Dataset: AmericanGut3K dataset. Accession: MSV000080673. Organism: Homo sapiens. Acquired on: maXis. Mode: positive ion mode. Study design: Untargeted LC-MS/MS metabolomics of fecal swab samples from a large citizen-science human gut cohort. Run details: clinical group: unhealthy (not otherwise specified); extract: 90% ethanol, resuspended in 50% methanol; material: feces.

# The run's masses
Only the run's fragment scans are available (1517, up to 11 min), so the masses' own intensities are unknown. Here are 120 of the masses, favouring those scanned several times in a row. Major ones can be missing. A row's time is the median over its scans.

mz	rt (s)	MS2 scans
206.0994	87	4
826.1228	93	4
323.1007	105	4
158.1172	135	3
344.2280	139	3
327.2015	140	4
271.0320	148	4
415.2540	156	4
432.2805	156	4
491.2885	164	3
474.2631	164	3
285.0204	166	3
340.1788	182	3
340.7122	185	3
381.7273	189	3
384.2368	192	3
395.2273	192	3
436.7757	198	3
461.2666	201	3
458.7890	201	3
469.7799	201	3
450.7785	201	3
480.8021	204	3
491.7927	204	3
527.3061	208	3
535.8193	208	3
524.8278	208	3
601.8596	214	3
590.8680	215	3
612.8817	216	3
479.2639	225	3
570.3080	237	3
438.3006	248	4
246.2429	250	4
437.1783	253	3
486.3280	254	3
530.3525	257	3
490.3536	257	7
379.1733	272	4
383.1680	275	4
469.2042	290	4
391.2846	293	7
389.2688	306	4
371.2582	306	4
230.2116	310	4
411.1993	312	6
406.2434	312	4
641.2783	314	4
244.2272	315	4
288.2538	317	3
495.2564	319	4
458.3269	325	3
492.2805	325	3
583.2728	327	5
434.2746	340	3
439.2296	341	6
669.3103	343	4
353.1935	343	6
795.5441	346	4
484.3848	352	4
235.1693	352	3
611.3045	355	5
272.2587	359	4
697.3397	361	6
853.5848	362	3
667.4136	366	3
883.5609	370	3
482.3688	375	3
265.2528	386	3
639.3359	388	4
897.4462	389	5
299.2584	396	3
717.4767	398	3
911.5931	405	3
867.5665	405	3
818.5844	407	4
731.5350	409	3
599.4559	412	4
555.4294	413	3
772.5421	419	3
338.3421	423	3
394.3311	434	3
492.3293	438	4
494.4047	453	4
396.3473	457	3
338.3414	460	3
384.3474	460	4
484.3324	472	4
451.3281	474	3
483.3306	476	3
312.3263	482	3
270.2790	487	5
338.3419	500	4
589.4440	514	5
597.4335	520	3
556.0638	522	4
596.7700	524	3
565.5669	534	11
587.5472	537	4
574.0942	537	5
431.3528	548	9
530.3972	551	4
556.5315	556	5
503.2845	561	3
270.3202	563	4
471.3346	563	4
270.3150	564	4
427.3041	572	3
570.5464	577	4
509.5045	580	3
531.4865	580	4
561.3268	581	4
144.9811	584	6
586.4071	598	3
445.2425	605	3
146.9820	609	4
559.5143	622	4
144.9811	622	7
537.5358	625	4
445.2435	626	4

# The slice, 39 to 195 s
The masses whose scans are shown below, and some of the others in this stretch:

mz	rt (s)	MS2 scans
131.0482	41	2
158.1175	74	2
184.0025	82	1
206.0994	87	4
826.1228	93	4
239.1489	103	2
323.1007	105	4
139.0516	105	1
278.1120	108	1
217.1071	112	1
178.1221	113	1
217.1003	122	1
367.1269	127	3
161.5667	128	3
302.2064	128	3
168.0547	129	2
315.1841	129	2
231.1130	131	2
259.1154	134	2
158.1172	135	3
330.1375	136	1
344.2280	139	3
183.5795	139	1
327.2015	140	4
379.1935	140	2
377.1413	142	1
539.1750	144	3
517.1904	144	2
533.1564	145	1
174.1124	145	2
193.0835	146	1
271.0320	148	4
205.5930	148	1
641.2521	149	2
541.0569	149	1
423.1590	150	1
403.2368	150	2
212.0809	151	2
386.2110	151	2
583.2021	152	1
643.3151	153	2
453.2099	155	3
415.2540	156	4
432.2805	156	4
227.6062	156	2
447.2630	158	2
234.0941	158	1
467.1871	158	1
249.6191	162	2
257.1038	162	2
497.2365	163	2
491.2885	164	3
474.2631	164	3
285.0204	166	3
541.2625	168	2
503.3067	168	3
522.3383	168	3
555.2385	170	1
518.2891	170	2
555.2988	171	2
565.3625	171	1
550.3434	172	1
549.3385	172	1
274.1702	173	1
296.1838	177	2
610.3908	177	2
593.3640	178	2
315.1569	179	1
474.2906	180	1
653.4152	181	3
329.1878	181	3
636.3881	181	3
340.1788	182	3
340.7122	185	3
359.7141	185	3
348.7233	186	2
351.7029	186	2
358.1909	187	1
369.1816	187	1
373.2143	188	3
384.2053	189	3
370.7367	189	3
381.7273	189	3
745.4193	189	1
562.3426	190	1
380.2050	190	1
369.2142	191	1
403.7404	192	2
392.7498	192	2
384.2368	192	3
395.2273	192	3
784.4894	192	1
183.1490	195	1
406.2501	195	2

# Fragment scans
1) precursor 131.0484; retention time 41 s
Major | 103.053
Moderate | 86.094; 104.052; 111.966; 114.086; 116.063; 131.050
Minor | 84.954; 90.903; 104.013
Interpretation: Neutral losses: CO to 103.053. Tentative composition C9H7O+. A better scan would help confirm this.

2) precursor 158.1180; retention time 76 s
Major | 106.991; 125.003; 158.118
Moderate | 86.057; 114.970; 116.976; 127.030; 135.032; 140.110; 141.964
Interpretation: Composition C8H16NO2+; not identified further. A better scan would help confirm this. Much of the strong signal is not assigned to this ion.

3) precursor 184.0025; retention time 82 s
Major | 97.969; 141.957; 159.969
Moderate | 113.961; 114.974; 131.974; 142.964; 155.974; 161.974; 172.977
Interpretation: Reads as inorganic or metal-containing ion. Confidence 0.80.

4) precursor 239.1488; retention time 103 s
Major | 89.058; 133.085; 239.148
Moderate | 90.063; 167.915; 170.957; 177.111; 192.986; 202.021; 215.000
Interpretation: Composition C10H23O6+; not identified further. A better scan would help confirm this.

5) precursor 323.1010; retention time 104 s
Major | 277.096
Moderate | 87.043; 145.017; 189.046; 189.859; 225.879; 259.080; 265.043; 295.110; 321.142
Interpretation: Neutral losses: CH2O2 to 277.096. Tentative composition C18H15N2O4+. A better scan would help confirm this. Confidence 0.72.

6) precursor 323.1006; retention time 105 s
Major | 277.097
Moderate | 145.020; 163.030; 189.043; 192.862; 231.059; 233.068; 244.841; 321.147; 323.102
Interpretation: Reads as metal adduct ion. Confidence 0.70.

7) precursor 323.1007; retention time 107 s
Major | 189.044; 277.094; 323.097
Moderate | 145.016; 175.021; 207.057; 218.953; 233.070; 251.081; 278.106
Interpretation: Neutral losses: CH2O2 to 277.094. Tentative composition C18H15N2O4+. A better scan would help confirm this.

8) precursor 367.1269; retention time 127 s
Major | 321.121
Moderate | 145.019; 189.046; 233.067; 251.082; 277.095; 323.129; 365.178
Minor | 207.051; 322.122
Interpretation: Neutral losses: CH2O2 to 321.121. Ion C20H19N2O5+, likely [M+H]+ of C20H18N2O5; structure open. A better scan would help confirm this. Confidence 0.73.

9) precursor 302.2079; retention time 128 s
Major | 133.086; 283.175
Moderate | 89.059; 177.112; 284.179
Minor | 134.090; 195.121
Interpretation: Probably not a sample metabolite as such: magnesium adduct ion, MgC16H31O2Na+. Confidence 0.53.

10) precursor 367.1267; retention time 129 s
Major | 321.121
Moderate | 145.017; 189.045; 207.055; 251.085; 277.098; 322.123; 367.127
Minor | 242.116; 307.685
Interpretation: Neutral losses: CH2O2 to 321.121. Ion C20H19N2O5+, likely [M+H]+ of C20H18N2O5; structure open. A better scan would help confirm this. Confidence 0.73.

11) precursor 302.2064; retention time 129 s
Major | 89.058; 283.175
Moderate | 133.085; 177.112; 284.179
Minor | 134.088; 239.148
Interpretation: Probably not a sample metabolite as such: magnesium adduct ion, MgC16H31O2Na+. Confidence 0.53.

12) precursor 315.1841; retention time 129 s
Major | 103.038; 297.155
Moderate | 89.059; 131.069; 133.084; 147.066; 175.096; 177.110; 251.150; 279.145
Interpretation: Probably not a sample metabolite as such: magnesium adduct ion, MgC15H31O3S+. Confidence 0.50.

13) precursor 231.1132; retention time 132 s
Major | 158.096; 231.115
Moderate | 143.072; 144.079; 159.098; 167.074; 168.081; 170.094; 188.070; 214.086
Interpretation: Neutral losses: NH3 to 214.086. Ranked ion formulas (unconfirmed): C13H15N2O2+ 0.93. If right, neutral C13H14N2O2, [M+H]+. Assuming C13H15N2O2+: assigned product ions: 214.086 C13H12NO2+, 188.070 C11H10NO2+, 168.081 C12H10N+, 158.096 C11H12N+.

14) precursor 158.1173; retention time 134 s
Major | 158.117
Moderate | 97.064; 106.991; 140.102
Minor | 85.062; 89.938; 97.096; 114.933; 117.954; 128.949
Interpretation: Composition C8H16NO2+; not identified further. A better scan would help confirm this.

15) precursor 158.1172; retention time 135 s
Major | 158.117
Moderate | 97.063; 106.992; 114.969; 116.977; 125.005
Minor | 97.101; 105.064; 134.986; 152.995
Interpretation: Composition C8H16NO2+; not identified further. A better scan would help confirm this.

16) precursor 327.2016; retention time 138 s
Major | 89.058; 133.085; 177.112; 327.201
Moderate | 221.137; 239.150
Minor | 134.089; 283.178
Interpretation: Tentative composition C14H31O8+. A better scan would help confirm this. Confidence 0.88.

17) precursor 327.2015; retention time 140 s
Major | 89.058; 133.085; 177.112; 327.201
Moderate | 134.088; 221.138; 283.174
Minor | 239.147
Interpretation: Assigned product ions: 283.174 C12H27O7+, 239.147 C10H23O6+, 221.138 C10H21O5+, 177.112 C8H17O4+, 133.085 C6H13O3+. Composition C14H31O8+; not identified further. Confidence 1.00. Likely class: Organooxygen compounds.

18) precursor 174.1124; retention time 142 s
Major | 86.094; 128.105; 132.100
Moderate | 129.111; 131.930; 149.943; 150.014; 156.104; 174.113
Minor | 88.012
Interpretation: Composition C8H16NO3+; not identified further. A better scan would help confirm this.

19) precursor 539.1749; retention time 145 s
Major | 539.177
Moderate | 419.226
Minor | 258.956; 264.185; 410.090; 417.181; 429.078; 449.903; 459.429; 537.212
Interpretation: Not annotated.

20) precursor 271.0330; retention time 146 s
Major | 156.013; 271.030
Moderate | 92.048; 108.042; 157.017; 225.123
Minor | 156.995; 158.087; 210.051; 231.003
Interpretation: Composition C9H11N4O2S2+; not identified further. A better scan would help confirm this.

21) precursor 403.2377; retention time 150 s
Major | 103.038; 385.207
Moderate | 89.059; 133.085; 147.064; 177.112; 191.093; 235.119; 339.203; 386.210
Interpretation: Probably not a sample metabolite as such: magnesium adduct ion, MgC14H36N4O6Na+. Confidence 0.73.

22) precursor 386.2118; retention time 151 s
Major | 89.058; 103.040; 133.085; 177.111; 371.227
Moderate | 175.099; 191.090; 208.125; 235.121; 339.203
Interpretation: Probably not a sample metabolite as such: magnesium adduct ion, MgC13H34N2O9+. Confidence 0.74.

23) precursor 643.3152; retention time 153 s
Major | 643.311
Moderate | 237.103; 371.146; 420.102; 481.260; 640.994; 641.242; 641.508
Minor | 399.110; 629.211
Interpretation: Neutral losses: C6H10O5 to 481.260. Tentative composition C26H52NaO16+. A better scan would help confirm this.

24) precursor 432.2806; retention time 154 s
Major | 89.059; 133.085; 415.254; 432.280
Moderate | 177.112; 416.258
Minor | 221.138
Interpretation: Neutral losses: NH3 to 415.254. Assigned product ions: 415.254 C18H39O10+, 177.112 C8H17O4+, 133.085 C6H13O3+, 89.059 C4H9O2+. Likely Nonaethylene glycol, OCCOCCOCCOCCOCCOCCOCCOCCOCCO (C18H38O10, [M+NH4]+). Confidence 0.87. Likely class: Organooxygen compounds.
Candidates for C18H38O10 [M+NH4]+, with the chance of each:
Nonaethylene glycol, OCCOCCOCCOCCOCCOCCOCCOCCOCCO: 0.87
none of these: 0.13

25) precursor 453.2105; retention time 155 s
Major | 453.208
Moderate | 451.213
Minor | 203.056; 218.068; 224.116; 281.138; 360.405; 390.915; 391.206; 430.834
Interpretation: Appears at about the same time as scan 24, and together they fit one molecule, C18H38O10, as [M+NH4]+ there and [M+K]+ here. That would make the ion C18H38KO10+.

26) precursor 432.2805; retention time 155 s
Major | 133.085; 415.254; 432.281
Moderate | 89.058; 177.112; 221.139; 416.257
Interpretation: Neutral losses: NH3 to 415.254. Likely Nonaethylene glycol, OCCOCCOCCOCCOCCOCCOCCOCCOCCO (C18H38O10, [M+NH4]+). Confidence 0.87. Likely class: Organooxygen compounds.
Candidates for C18H38O10 [M+NH4]+, with the chance of each:
Nonaethylene glycol, OCCOCCOCCOCCOCCOCCOCCOCCOCCO: 0.87
none of these: 0.13

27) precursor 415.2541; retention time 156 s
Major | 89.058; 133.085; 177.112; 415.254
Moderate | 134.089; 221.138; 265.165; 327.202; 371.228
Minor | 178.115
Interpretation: Comes out with scan 24, and the two masses fit one molecule, C18H38O10, as [M+NH4]+ there and [M+H]+ here. Fragments: 177.112 C8H17O4+, 133.085 C6H13O3+. Level 2: Nonaethylene glycol | C18H38O10 | [M+H]+ | OCCOCCOCCOCCOCCOCCOCCOCCOCCO

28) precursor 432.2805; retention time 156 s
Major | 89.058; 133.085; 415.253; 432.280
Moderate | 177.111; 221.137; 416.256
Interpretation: Neutral losses: NH3 to 415.253. Peaks explained: 415.253 C18H39O10+, 221.137 C10H21O5+, 177.111 C8H17O4+, 133.085 C6H13O3+. Likely Nonaethylene glycol, OCCOCCOCCOCCOCCOCCOCCOCCOCCO (C18H38O10, [M+NH4]+). Confidence 0.87.
Candidates for C18H38O10 [M+NH4]+, with the chance of each:
Nonaethylene glycol, OCCOCCOCCOCCOCCOCCOCCOCCOCCO: 0.87
none of these: 0.13

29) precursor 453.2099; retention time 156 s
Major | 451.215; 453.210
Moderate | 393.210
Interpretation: Comes out with scan 24, and the two masses fit one molecule, C18H38O10, as [M+NH4]+ there and [M+K]+ here. That would make the ion C18H38KO10+.

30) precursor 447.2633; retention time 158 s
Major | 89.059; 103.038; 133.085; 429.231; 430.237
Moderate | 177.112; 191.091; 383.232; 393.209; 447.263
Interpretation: Low-mass fragments fit 103.038 C4H7O3+, 89.059 C4H9O2+.

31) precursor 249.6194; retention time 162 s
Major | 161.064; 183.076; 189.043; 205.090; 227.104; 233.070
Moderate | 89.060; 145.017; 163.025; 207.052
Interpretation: Unassigned.

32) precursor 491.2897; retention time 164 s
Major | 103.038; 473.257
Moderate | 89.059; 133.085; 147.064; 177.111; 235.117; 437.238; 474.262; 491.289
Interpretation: Tentative composition C28H44O5P+. This spectrum alone may not be enough to confirm it.

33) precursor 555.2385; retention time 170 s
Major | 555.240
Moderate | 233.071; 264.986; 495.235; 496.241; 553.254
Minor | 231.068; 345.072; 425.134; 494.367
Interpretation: No annotation.

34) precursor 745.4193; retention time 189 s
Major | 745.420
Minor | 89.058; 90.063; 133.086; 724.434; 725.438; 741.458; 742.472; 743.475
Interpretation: Tentative composition C32H66NaO17+. A better scan would help confirm this.

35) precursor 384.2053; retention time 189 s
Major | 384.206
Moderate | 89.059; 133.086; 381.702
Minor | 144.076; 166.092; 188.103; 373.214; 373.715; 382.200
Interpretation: Low-mass fragments fit 89.059 C4H9O2+.

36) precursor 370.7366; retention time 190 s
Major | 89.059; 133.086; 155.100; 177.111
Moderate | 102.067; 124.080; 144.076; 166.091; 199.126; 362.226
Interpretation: Low-mass fragments fit 144.076 C5H10N3O2+, 133.086 C6H13O3+, 89.059 C4H9O2+.

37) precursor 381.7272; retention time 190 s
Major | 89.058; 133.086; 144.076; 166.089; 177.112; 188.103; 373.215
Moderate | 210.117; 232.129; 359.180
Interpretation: Low-mass fragments fit 144.076 C5H10N3O2+, 133.086 C6H13O3+.

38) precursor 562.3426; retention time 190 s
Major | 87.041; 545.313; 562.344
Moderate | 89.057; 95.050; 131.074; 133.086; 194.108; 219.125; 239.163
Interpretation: Neutral losses: NH3 to 545.313. Composition C24H52NO13+; not identified further. A better scan would help confirm this.

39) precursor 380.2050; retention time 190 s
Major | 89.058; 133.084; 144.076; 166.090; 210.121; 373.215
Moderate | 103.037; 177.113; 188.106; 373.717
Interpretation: Tentative composition C20H30NO6+. A better scan would help confirm this. Much of the strong signal is not assigned to this ion.

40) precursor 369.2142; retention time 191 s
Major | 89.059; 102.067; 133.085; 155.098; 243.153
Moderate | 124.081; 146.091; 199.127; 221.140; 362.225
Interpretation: Probably not a sample metabolite as such: magnesium adduct ion, MgC15H36NO5Cl+. Confidence 0.52.

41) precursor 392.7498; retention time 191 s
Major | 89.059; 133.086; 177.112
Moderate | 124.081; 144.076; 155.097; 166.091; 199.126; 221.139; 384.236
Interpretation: Low-mass fragments fit 144.076 C5H10N3O2+, 89.059 C4H9O2+.

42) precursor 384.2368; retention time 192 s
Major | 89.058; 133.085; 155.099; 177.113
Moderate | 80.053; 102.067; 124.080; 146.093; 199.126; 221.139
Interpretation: Tentative composition C20H34NO6+. A better scan would help confirm this. Confidence 0.83.

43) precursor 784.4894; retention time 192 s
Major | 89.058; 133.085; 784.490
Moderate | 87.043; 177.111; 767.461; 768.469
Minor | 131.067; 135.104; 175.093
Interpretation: Neutral losses: NH3 to 767.461. Tentative composition C34H74NO18+. A better scan would help confirm this. Confidence 0.74.

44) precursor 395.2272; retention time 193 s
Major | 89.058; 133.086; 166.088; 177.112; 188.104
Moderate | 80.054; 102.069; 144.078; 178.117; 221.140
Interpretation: Tentative composition C18H35O9+. This ion alone may not settle the call. Confidence 0.57.

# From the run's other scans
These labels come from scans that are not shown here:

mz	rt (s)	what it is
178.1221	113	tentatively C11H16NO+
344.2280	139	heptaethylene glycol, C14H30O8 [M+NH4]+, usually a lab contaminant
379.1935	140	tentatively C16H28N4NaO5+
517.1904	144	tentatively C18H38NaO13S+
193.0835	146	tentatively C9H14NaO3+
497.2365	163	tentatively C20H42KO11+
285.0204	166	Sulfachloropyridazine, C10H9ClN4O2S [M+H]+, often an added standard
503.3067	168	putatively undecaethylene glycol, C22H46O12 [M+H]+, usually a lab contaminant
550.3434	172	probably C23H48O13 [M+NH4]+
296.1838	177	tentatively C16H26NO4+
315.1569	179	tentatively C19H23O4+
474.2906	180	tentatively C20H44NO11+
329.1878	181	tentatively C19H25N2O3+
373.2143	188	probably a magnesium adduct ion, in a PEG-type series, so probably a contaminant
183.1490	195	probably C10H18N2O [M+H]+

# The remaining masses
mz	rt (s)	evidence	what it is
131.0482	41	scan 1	tentatively C9H7O+
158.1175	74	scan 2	probably C8H16NO2+ (the spectrum may be mixed)
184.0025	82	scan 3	probably an inorganic or metal-containing ion
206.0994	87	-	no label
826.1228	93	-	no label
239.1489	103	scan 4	probably C10H23O6+
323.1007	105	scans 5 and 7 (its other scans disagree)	tentatively C18H15N2O4+
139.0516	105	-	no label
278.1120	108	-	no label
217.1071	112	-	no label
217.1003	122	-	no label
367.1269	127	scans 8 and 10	probably C20H18N2O5 [M+H]+
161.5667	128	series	probably a PEG-type polymer or detergent, in a series with steps of C2H4O
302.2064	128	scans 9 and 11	probably a magnesium adduct ion
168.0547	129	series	probably a PEG-type polymer or detergent, in a series with steps of C2H4O
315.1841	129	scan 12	probably a magnesium adduct ion
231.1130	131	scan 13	no label
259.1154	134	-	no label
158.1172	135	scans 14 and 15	probably C8H16NO2+
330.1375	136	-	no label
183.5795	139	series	probably a PEG-type polymer or detergent, in a series with steps of C2H4O
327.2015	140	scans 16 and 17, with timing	probably [M+H]+ of the molecule that gives 344.2280 (heptaethylene glycol), usually a lab contaminant
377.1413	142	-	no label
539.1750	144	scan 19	no label
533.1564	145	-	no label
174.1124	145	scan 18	probably C8H16NO3+
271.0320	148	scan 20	probably C9H11N4O2S2+
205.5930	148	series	probably a PEG-type polymer or detergent, in a series with steps of C2H4O
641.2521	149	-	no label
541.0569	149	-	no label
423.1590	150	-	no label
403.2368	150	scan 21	probably a magnesium adduct ion
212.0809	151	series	probably a PEG-type polymer or detergent, in a series with steps of C2H4O
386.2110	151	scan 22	probably a magnesium adduct ion
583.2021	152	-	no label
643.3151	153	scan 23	tentatively C26H52NaO16+
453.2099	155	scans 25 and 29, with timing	probably [M+K]+ of the molecule that gives 415.2540 (putatively Nonaethylene glycol), usually a lab contaminant
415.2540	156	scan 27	putatively Nonaethylene glycol, C18H38O10 [M+H]+, usually a lab contaminant
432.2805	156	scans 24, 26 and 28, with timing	probably [M+NH4]+ of the molecule that gives 415.2540 (putatively Nonaethylene glycol), usually a lab contaminant
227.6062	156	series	probably a PEG-type polymer or detergent, in a series with steps of C2H4O
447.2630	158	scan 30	no label
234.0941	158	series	probably a PEG-type polymer or detergent, in a series with steps of C2H4O
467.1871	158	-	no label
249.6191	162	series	probably a PEG-type polymer or detergent, in a series with steps of C2H4O
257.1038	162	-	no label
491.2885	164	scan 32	tentatively C28H44O5P+
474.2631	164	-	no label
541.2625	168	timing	probably [M+K]+ of the molecule that gives 503.3067 (putatively undecaethylene glycol), usually a lab contaminant
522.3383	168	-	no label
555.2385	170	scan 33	no label
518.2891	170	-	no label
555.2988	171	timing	probably [M+Na]+ of the molecule that gives 550.3434 (C23H48O13)
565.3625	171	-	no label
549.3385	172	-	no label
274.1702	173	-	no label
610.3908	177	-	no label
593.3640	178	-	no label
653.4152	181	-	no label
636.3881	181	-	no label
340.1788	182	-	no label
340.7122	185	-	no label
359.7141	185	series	probably a PEG-type polymer or detergent, in a series with steps of C2H4O
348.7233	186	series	probably a PEG-type polymer or detergent, in a series with steps of C2H4O
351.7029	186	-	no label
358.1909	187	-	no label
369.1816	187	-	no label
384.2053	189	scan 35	no label
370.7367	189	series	probably a PEG-type polymer or detergent, in a series with steps of C2H4O
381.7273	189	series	probably a PEG-type polymer or detergent, in a series with steps of C2H4O
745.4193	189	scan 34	tentatively C32H66NaO17+
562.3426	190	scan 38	probably C24H52NO13+
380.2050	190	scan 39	tentatively C20H30NO6+ (the spectrum may be mixed)
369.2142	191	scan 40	probably a magnesium adduct ion
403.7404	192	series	probably a PEG-type polymer or detergent, in a series with steps of C2H4O
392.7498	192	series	probably a PEG-type polymer or detergent, in a series with steps of C2H4O
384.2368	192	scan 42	tentatively C20H34NO6+
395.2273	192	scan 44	tentatively C18H35O9+, in a PEG-type series, so probably a contaminant
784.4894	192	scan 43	tentatively C34H74NO18+
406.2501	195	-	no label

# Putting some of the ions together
- At 139 s, 2 masses probably come from one molecule, heptaethylene glycol (C14H30O8), usually a lab contaminant: 344.2280 [M+NH4]+ and 327.2015 [M+H]+.
- At 156 s, 3 masses probably come from one molecule, putatively Nonaethylene glycol (C18H38O10), usually a lab contaminant: 415.2540 [M+H]+, 432.2805 [M+NH4]+ and 453.2099 [M+K]+.
- At 168 s, 2 masses probably come from one molecule, putatively undecaethylene glycol (C22H46O12), usually a lab contaminant: 503.3067 [M+H]+ and 541.2625 [M+K]+.
- At 172 s, 2 masses probably come from one molecule, C23H48O13: 550.3434 [M+NH4]+ and 555.2988 [M+Na]+.